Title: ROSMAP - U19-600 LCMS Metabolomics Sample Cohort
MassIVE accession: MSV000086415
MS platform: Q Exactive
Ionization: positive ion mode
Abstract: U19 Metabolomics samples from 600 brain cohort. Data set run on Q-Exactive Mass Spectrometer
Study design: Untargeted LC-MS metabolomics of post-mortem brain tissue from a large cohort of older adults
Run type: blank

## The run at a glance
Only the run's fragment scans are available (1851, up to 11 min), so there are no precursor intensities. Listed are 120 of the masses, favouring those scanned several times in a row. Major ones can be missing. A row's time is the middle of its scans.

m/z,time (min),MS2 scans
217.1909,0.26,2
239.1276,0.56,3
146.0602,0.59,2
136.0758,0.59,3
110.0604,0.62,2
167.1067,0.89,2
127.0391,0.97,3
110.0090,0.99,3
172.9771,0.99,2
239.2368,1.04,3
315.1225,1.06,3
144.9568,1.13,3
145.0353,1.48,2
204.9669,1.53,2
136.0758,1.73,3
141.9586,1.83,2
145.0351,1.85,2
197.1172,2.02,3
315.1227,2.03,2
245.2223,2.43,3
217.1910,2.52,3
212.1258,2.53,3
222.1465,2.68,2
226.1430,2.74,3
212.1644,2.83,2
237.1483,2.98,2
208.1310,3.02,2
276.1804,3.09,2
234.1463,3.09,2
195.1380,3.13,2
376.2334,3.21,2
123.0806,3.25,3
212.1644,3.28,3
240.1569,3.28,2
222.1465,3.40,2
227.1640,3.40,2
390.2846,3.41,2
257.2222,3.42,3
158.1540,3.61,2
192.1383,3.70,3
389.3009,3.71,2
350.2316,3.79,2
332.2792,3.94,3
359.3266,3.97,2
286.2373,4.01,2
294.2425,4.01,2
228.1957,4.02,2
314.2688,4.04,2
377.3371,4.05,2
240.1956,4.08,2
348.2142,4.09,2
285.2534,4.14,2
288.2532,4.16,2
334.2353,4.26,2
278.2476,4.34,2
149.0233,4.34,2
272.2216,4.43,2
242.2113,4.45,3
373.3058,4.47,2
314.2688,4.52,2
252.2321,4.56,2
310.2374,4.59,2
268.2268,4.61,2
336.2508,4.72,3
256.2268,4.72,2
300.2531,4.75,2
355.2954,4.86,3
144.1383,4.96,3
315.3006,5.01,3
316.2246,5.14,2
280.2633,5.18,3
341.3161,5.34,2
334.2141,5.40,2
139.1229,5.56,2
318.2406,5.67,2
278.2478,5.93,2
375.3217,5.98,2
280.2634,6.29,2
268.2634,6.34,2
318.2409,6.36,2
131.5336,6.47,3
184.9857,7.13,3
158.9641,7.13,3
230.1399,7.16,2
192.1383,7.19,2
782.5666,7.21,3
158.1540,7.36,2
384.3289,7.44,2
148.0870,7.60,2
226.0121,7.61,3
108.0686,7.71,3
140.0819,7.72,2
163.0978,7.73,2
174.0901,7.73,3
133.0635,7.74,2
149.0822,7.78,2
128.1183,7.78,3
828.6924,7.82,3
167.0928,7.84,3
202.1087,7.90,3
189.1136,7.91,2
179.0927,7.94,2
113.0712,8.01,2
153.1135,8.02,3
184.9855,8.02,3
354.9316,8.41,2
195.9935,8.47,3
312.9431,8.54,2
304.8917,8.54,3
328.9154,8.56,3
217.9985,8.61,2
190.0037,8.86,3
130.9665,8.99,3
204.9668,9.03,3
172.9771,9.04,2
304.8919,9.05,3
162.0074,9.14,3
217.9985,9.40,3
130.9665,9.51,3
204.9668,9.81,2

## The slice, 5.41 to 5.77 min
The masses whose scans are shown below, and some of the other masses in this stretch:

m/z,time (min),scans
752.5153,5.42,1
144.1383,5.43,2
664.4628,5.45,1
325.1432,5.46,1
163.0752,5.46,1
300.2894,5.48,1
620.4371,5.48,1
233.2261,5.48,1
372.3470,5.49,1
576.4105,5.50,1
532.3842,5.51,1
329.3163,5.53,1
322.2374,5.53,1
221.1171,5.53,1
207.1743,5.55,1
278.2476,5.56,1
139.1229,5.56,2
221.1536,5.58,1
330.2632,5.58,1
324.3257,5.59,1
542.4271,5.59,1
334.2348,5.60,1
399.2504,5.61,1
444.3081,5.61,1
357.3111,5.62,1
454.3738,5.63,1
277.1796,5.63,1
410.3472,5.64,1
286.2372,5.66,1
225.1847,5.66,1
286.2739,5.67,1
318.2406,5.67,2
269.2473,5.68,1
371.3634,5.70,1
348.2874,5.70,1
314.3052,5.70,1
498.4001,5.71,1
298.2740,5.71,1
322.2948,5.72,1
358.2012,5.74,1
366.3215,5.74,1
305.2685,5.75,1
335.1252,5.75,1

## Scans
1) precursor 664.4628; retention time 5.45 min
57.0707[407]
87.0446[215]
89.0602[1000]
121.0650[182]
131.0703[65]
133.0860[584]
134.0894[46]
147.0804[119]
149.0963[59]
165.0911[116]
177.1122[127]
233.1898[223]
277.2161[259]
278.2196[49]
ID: Ion C34H66NO11+, likely [M+NH4]+ of C34H62O11; structure open. (p = 0.99).
Annotated peaks:
  57.0707 C4H9+
  87.0446 C4H7O2+
  89.0602 C4H9O2+
  121.0650 C8H9O+
  131.0703 C6H11O3+
  133.0860 C6H13O3+
  147.0804 C10H11O+
  149.0963 C10H13O+
  165.0911 C10H13O2+
  177.1122 C8H17O4+
  233.1898 C16H25O+
  277.2161 C18H29O2+
Candidates for C34H62O11 [M+NH4]+, with the chance of each:
  Oxtoxynol-10, CC(C)(C)CC(C)(C)c1ccc(OCCOCCOCCOCCOCCOCCOCCOCCOCCOCCO)cc1 0.48
  CCCCCCCCc1ccc(OCCOCCOCCOCCOCCOCCOCCOCCOCCOCCO)cc1 0.10
  not listed 0.42

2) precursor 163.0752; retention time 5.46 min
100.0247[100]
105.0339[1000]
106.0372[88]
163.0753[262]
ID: Composition C10H11O2+; not identified further. (p = 0.99).
Annotated peaks:
  105.0339 C7H5O+
  163.0753 C10H11O2+ precursor
Candidates, with the chance of each:
  Benzoylacetone, CC(=O)CC(=O)c1ccccc1 as [M+H]+ 0.41
  Allyl benzoate, C=CCOC(=O)c1ccccc1 as [M+H]+ 0.06
  3-hydroxypropyl benzoate, O=C(OCCCO)c1ccccc1 as [M+H-H2O]+ 0.03
  not listed 0.50

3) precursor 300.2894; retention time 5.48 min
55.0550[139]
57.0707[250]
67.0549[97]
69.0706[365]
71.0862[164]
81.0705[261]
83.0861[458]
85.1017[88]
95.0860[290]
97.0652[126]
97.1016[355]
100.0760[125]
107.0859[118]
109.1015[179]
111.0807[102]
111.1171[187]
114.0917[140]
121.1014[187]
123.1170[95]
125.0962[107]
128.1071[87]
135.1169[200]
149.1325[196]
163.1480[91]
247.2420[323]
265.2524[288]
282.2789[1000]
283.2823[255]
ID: Composition C18H38NO2+; not identified further. (p = 1.00). Class: Fatty Acyls.
Annotated peaks:
  55.0550 C4H7+
  57.0707 C4H9+
  67.0549 C5H7+
  69.0706 C5H9+
  71.0862 C5H11+
  81.0705 C6H9+
  83.0861 C6H11+
  85.1017 C6H13+
  95.0860 C7H11+
  97.0652 C6H9O+
  97.1016 C7H13+
  100.0760 C5H10NO+
  107.0859 C8H11+
  109.1015 C8H13+
  111.0807 C7H11O+
  111.1171 C8H15+
  114.0917 C6H12NO+
  123.1170 C9H15+
  125.0962 C8H13O+
  128.1071 C7H14NO+
  135.1169 C10H15+
  149.1325 C11H17+
  163.1480 C12H19+
  247.2420 C18H31+

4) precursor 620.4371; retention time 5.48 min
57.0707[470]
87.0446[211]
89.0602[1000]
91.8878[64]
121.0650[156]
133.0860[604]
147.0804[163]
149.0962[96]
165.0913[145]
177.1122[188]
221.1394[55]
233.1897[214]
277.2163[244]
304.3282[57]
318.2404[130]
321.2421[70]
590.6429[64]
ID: Ion C32H62NO10+, likely [M+NH4]+ of C32H58O10; structure open. (p = 0.97).
Annotated peaks:
  57.0707 C4H9+
  87.0446 C4H7O2+
  89.0602 C4H9O2+
  121.0650 C8H9O+
  133.0860 C6H13O3+
  147.0804 C10H11O+
  149.0962 C10H13O+
  165.0913 C10H13O2+
  177.1122 C8H17O4+
  221.1394 C10H21O5+
  277.2163 C18H29O2+
Candidates for C32H58O10 [M+NH4]+, with the chance of each:
  Igepal CA, CC(C)(C)CC(C)(C)c1ccc(OCCOCCOCCOCCOCCOCCOCCOCCOCCO)cc1 0.48
  CCCCCCCCc1ccc(OCCOCCOCCOCCOCCOCCOCCOCCOCCO)cc1 0.10
  not listed 0.42

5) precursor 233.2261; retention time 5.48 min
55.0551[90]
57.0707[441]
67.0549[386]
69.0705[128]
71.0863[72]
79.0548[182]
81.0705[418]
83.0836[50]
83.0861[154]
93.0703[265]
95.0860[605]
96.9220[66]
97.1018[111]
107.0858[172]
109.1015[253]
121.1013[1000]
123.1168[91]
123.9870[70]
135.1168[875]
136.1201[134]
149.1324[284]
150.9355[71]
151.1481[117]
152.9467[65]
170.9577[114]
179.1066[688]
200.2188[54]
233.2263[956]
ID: Composition C17H29+; not identified further. (p = 1.00).
Annotated peaks:
  55.0551 C4H7+
  57.0707 C4H9+
  67.0549 C5H7+
  69.0705 C5H9+
  71.0863 C5H11+
  79.0548 C6H7+
  81.0705 C6H9+
  83.0861 C6H11+
  93.0703 C7H9+
  95.0860 C7H11+
  97.1018 C7H13+
  107.0858 C8H11+
  109.1015 C8H13+
  123.1168 C9H15+
  135.1168 C10H15+
  149.1324 C11H17+
  151.1481 C11H19+
  233.2263 C17H29+ precursor
Candidates for C17H30O [M+H-H2O]+, with the chance of each:
  heptadeca-7,9,12-trien-6-ol, CCCCC=CCC=CC=CC(O)CCCCC 0.11
  C=CCCCCCC(O)C=CC=CCCCCC (in silico) 0.04
  not listed 0.85

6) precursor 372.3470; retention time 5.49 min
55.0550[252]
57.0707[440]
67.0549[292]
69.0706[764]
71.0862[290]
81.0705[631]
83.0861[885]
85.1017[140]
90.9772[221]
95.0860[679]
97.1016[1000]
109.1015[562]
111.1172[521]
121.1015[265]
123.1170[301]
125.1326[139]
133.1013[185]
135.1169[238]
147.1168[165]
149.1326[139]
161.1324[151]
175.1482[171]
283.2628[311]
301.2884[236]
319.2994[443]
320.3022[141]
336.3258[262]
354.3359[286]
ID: Composition C22H46NO3+; not identified further. (p = 0.99).
Annotated peaks:
  55.0550 C4H7+
  57.0707 C4H9+
  67.0549 C5H7+
  69.0706 C5H9+
  71.0862 C5H11+
  81.0705 C6H9+
  83.0861 C6H11+
  85.1017 C6H13+
  95.0860 C7H11+
  97.1016 C7H13+
  109.1015 C8H13+
  111.1172 C8H15+
  123.1170 C9H15+
  125.1326 C9H17+
  133.1013 C10H13+
  135.1169 C10H15+
  147.1168 C11H15+
  149.1326 C11H17+
  161.1324 C12H17+
  175.1482 C13H19+

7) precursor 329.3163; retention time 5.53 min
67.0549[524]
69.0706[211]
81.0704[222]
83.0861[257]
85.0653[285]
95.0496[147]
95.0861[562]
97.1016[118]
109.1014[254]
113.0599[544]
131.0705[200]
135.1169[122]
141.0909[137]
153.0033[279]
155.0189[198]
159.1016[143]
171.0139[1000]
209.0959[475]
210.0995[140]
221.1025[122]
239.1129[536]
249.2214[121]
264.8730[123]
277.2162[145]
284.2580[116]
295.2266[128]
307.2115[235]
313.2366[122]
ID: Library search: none. No confident formula. By mass alone: 113.0599 C6H9O2+, 109.1014 C8H13+, 97.1016 C7H13+, 95.0861 C7H11+, 95.0496 C6H7O+, 85.0653 C5H9O+, 83.0861 C6H11+, 81.0704 C6H9+, 69.0706 C5H9+, 67.0549 C5H7+.

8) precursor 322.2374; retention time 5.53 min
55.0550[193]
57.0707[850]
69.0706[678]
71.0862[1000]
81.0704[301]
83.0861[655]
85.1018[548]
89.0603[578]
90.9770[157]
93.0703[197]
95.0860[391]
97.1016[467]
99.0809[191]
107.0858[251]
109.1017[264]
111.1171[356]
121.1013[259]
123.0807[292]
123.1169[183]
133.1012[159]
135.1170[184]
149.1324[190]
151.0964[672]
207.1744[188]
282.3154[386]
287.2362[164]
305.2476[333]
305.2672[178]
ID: Ion C19H32NO3+, likely [M+NH4]+ of C19H28O3; structure open. (p = 0.86).
Annotated peaks:
  55.0550 C4H7+
  57.0707 C4H9+
  69.0706 C5H9+
  71.0862 C5H11+
  81.0704 C6H9+
  83.0861 C6H11+
  85.1018 C6H13+
  93.0703 C7H9+
  95.0860 C7H11+
  97.1016 C7H13+
  99.0809 C6H11O+
  107.0858 C8H11+
  109.1017 C8H13+
  111.1171 C8H15+
  123.0807 C8H11O+
  123.1169 C9H15+
  133.1012 C10H13+
  135.1170 C10H15+
  149.1324 C11H17+
  207.1744 C14H23O+

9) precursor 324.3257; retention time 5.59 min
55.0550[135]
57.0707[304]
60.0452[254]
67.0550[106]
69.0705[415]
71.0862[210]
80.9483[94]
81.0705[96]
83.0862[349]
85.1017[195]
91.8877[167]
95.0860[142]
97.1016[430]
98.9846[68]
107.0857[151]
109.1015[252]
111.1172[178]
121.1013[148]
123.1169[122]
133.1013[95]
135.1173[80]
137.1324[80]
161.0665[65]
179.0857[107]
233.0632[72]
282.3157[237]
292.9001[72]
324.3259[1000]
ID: Composition C21H42NO+; not identified further. (p = 0.93).
Annotated peaks:
  55.0550 C4H7+
  57.0707 C4H9+
  60.0452 C2H6NO+
  67.0550 C5H7+
  69.0705 C5H9+
  71.0862 C5H11+
  81.0705 C6H9+
  83.0862 C6H11+
  85.1017 C6H13+
  95.0860 C7H11+
  97.1016 C7H13+
  107.0857 C8H11+
  109.1015 C8H13+
  111.1172 C8H15+
  123.1169 C9H15+
  133.1013 C10H13+
  135.1173 C10H15+
  137.1324 C10H17+
  282.3157 C19H40N+
  324.3259 C21H42NO+ precursor

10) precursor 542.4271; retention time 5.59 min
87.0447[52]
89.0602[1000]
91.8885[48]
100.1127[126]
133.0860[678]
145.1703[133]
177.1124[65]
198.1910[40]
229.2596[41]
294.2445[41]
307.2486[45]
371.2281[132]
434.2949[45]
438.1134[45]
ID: Ion C27H60NO9+, likely [M+NH4]+ of C27H56O9; structure open. (p = 0.95). Class: Organooxygen compounds.
Annotated peaks:
  87.0447 C4H7O2+
  89.0602 C4H9O2+
  133.0860 C6H13O3+
  177.1124 C8H17O4+
  294.2445 C18H32NO2+
  307.2486 C16H35O5+
  371.2281 C16H35O9+
Candidates for C27H56O9 [M+NH4]+, with the chance of each:
  CCCCCCCCCCCOCCOCCOCCOCCOCCOCCOCCOCCO 0.18
  CCCCCCCCCC(C)OCCOCCOCCOCCOCCOCCOCCOCCO (in silico) 0.10
  CCCCCCCCC(CC)OCCOCCOCCOCCOCCOCCOCCOCCO (in silico) 0.04
  not listed 0.68

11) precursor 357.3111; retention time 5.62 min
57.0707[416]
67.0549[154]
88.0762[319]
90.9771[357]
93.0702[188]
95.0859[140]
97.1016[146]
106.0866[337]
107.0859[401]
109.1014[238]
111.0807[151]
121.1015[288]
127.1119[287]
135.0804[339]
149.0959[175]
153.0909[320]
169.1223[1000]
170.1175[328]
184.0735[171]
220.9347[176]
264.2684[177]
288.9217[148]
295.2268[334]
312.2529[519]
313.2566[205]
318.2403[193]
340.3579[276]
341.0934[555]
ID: Tentative composition C20H41N2O3+. (p = 0.69).
Annotated peaks:
  57.0707 C4H9+
  67.0549 C5H7+
  88.0762 C4H10NO+
  93.0702 C7H9+
  95.0859 C7H11+
  97.1016 C7H13+
  106.0866 C4H12NO2+
  107.0859 C8H11+
  109.1014 C8H13+
  111.0807 C7H11O+
  127.1119 C8H15O+
  135.0804 C9H11O+
  149.0959 C10H13O+
  153.0909 C9H13O2+
  169.1223 C10H17O2+
  170.1175 C9H16NO2+

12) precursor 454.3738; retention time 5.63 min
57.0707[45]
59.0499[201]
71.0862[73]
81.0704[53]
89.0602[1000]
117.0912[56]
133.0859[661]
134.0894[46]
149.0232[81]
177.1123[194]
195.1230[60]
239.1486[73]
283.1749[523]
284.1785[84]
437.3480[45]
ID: Ion C23H52NO7+, likely [M+NH4]+ of C23H48O7; structure open. (p = 0.94). Class: Organooxygen compounds.
Annotated peaks:
  57.0707 C4H9+
  59.0499 C3H7O+
  71.0862 C5H11+
  81.0704 C6H9+
  89.0602 C4H9O2+
  117.0912 C6H13O2+
  133.0859 C6H13O3+
  177.1123 C8H17O4+
  195.1230 C8H19O5+
  437.3480 C23H49O7+
Candidates for C23H48O7 [M+NH4]+, with the chance of each:
  CCCCCCCCCCCOCCOCCOCCOCCOCCOCCO 0.13
  CCCCCCCCCC(C)OCCOCCOCCOCCOCCOCCO (in silico) 0.11
  CCCCCCC(CCCC)OCCOCCOCCOCCOCCOCCO 0.03
  CCCCCCCCC(CC)OCCOCCOCCOCCOCCOCCO (in silico) 0.03
  not listed 0.70

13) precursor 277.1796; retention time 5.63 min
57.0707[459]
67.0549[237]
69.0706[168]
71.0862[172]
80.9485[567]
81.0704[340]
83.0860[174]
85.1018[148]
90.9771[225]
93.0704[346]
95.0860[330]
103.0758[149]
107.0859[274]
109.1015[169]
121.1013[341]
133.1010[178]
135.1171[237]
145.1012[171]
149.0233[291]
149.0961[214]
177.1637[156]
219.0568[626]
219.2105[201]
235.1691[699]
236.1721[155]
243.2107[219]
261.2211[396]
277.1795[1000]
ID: Composition C17H25O3+; not identified further. (p = 0.92).
Annotated peaks:
  57.0707 C4H9+
  67.0549 C5H7+
  69.0706 C5H9+
  71.0862 C5H11+
  81.0704 C6H9+
  83.0860 C6H11+
  85.1018 C6H13+
  93.0704 C7H9+
  95.0860 C7H11+
  103.0758 C5H11O2+
  107.0859 C8H11+
  109.1015 C8H13+
  133.1010 C10H13+
  135.1171 C10H15+
  145.1012 C11H13+
  149.0233 C8H5O3+
  149.0961 C10H13O+
  177.1637 C13H21+
  235.1691 C15H23O2+
  277.1795 C17H25O3+ precursor

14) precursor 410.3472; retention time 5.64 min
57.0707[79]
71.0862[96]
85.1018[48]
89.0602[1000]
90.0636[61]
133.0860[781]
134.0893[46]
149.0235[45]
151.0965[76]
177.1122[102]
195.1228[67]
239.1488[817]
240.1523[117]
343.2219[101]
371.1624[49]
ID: Ion C21H48NO6+, likely [M+NH4]+ of C21H44O6; structure open. (p = 0.97). Class: Organooxygen compounds.
Annotated peaks:
  57.0707 C4H9+
  71.0862 C5H11+
  85.1018 C6H13+
  151.0965 C6H15O4+
  195.1228 C8H19O5+
  239.1488 C10H23O6+
Candidates for C21H44O6 [M+NH4]+, with the chance of each:
  2-[2-[2-[2-(2-undecoxyethoxy)ethoxy]ethoxy]ethoxy]ethanol, CCCCCCCCCCCOCCOCCOCCOCCOCCO 0.43
  CCCCCCCCCC(C)OCCOCCOCCOCCOCCO 0.19
  CCCCCCCCC(CC)OCCOCCOCCOCCOCCO 0.06
  not listed 0.32

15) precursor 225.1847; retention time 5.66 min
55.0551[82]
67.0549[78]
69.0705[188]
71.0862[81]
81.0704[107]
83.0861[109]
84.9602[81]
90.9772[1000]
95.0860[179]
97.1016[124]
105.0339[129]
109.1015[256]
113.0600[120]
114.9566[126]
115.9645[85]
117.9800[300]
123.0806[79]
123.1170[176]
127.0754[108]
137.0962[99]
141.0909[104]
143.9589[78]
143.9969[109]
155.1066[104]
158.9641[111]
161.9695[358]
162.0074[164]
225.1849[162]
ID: Tentative composition C14H25O2+. Much of the strong signal is not assigned to this ion.

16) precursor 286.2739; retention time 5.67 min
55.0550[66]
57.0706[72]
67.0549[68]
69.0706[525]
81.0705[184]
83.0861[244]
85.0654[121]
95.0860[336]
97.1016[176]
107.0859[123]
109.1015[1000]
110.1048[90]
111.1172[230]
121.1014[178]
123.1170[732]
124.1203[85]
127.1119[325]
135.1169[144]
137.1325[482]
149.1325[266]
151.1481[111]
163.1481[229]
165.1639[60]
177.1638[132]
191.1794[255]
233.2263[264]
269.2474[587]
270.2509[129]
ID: Ion C17H36NO2+, likely [M+NH4]+ of C17H32O2; structure open. (p = 0.96).
Annotated peaks:
  55.0550 C4H7+
  57.0706 C4H9+
  67.0549 C5H7+
  69.0706 C5H9+
  81.0705 C6H9+
  83.0861 C6H11+
  85.0654 C5H9O+
  95.0860 C7H11+
  97.1016 C7H13+
  107.0859 C8H11+
  109.1015 C8H13+
  111.1172 C8H15+
  123.1170 C9H15+
  127.1119 C8H15O+
  135.1169 C10H15+
  137.1325 C10H17+
  149.1325 C11H17+
  151.1481 C11H19+
  191.1794 C14H23+
  233.2263 C17H29+
  269.2474 C17H33O2+

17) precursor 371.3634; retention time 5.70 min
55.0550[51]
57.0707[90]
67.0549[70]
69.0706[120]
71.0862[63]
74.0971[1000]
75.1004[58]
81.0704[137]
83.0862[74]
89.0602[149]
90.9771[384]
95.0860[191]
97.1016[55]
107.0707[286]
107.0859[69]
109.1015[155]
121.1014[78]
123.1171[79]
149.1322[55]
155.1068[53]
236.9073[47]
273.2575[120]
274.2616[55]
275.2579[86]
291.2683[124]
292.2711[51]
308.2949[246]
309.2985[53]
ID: Tentative composition C22H47N2O2+. Another ion of the same compound would help confirm this. (p = 0.71).
Annotated peaks:
  55.0550 C4H7+
  57.0707 C4H9+
  67.0549 C5H7+
  69.0706 C5H9+
  71.0862 C5H11+
  74.0971 C4H12N+
  81.0704 C6H9+
  83.0862 C6H11+
  95.0860 C7H11+
  97.1016 C7H13+
  107.0859 C8H11+
  109.1015 C8H13+
  123.1171 C9H15+
  149.1322 C11H17+
  155.1068 C9H15O2+
  308.2949 C20H38NO+

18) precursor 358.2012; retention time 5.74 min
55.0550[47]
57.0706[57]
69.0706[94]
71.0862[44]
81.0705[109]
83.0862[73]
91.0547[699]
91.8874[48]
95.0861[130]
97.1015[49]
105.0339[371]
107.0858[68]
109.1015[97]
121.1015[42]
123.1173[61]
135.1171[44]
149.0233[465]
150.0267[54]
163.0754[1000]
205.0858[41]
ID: Tentative composition C21H28NO4+. (p = 0.75).
Annotated peaks:
  55.0550 C4H7+
  57.0706 C4H9+
  69.0706 C5H9+
  71.0862 C5H11+
  81.0705 C6H9+
  83.0862 C6H11+
  91.0547 C7H7+
  95.0861 C7H11+
  97.1015 C7H13+
  105.0339 C7H5O+
  107.0858 C8H11+
  109.1015 C8H13+
  123.1173 C9H15+
  135.1171 C10H15+
  149.0233 C8H5O3+
  163.0754 C10H11O2+
  205.0858 C12H13O3+

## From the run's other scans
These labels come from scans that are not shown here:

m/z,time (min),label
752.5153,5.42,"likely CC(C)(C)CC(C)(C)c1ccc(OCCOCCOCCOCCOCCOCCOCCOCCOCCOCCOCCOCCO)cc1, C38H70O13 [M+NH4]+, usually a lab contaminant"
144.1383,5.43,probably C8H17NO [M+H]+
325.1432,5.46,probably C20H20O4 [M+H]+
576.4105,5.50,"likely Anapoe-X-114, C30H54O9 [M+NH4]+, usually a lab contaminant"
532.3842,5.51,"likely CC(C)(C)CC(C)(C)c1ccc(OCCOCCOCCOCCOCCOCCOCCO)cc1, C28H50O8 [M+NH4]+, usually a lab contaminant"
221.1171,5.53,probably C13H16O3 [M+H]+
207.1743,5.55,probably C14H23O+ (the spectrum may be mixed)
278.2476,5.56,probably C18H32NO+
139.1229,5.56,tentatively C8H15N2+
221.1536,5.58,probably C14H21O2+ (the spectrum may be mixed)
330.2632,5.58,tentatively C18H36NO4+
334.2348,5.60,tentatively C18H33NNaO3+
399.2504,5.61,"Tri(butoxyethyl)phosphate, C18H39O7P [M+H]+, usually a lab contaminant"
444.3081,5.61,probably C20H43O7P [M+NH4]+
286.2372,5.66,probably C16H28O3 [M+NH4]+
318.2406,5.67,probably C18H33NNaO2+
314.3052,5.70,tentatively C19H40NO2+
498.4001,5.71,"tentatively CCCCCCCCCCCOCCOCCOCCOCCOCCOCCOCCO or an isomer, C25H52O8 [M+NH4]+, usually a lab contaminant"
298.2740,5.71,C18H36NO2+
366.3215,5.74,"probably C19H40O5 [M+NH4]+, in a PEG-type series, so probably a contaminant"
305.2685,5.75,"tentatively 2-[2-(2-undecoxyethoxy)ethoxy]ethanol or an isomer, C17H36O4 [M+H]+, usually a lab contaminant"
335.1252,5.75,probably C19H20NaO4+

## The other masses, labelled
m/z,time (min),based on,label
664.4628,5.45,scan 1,"probably C34H62O11 [M+NH4]+, in a PEG-type series, so probably a contaminant"
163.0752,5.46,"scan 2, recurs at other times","C10H11O2+ (perhaps background, or a peak's tail)"
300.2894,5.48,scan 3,C18H38NO2+
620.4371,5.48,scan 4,"probably C32H58O10 [M+NH4]+, in a PEG-type series, so probably a contaminant"
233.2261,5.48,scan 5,C17H29+
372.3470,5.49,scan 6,C22H46NO3+
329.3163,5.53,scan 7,unknown
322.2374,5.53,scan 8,probably C19H28O3 [M+NH4]+
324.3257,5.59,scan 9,C21H42NO+
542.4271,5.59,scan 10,"probably C27H56O9 [M+NH4]+, in a PEG-type series, so probably a contaminant"
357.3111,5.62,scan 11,tentatively C20H41N2O3+
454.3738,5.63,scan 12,"probably C23H48O7 [M+NH4]+, in a PEG-type series, so probably a contaminant"
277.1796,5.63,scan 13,C17H25O3+
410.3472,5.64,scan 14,"probably C21H44O6 [M+NH4]+, in a PEG-type series, so probably a contaminant"
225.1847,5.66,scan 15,tentatively C14H25O2+ (the spectrum may be mixed)
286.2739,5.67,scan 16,probably C17H32O2 [M+NH4]+
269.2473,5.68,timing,probably [M+H]+ of the molecule that gives 286.2739 (C17H32O2)
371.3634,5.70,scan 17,tentatively C22H47N2O2+
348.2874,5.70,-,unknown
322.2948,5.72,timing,"probably [M+NH4]+ of the molecule that gives 305.2685 (tentatively 2-[2-(2-undecoxyethoxy)ethoxy]ethanol or an isomer), usually a lab contaminant"
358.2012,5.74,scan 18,tentatively C21H28NO4+

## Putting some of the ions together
- At 5.67 min, 2 masses probably come from one molecule, C17H32O2: 286.2739 [M+NH4]+ and 269.2473 [M+H]+.
- At 5.75 min, 2 masses probably come from one molecule, tentatively 2-[2-(2-undecoxyethoxy)ethoxy]ethanol or an isomer (C17H36O4), usually a lab contaminant: 305.2685 [M+H]+ and 322.2948 [M+NH4]+.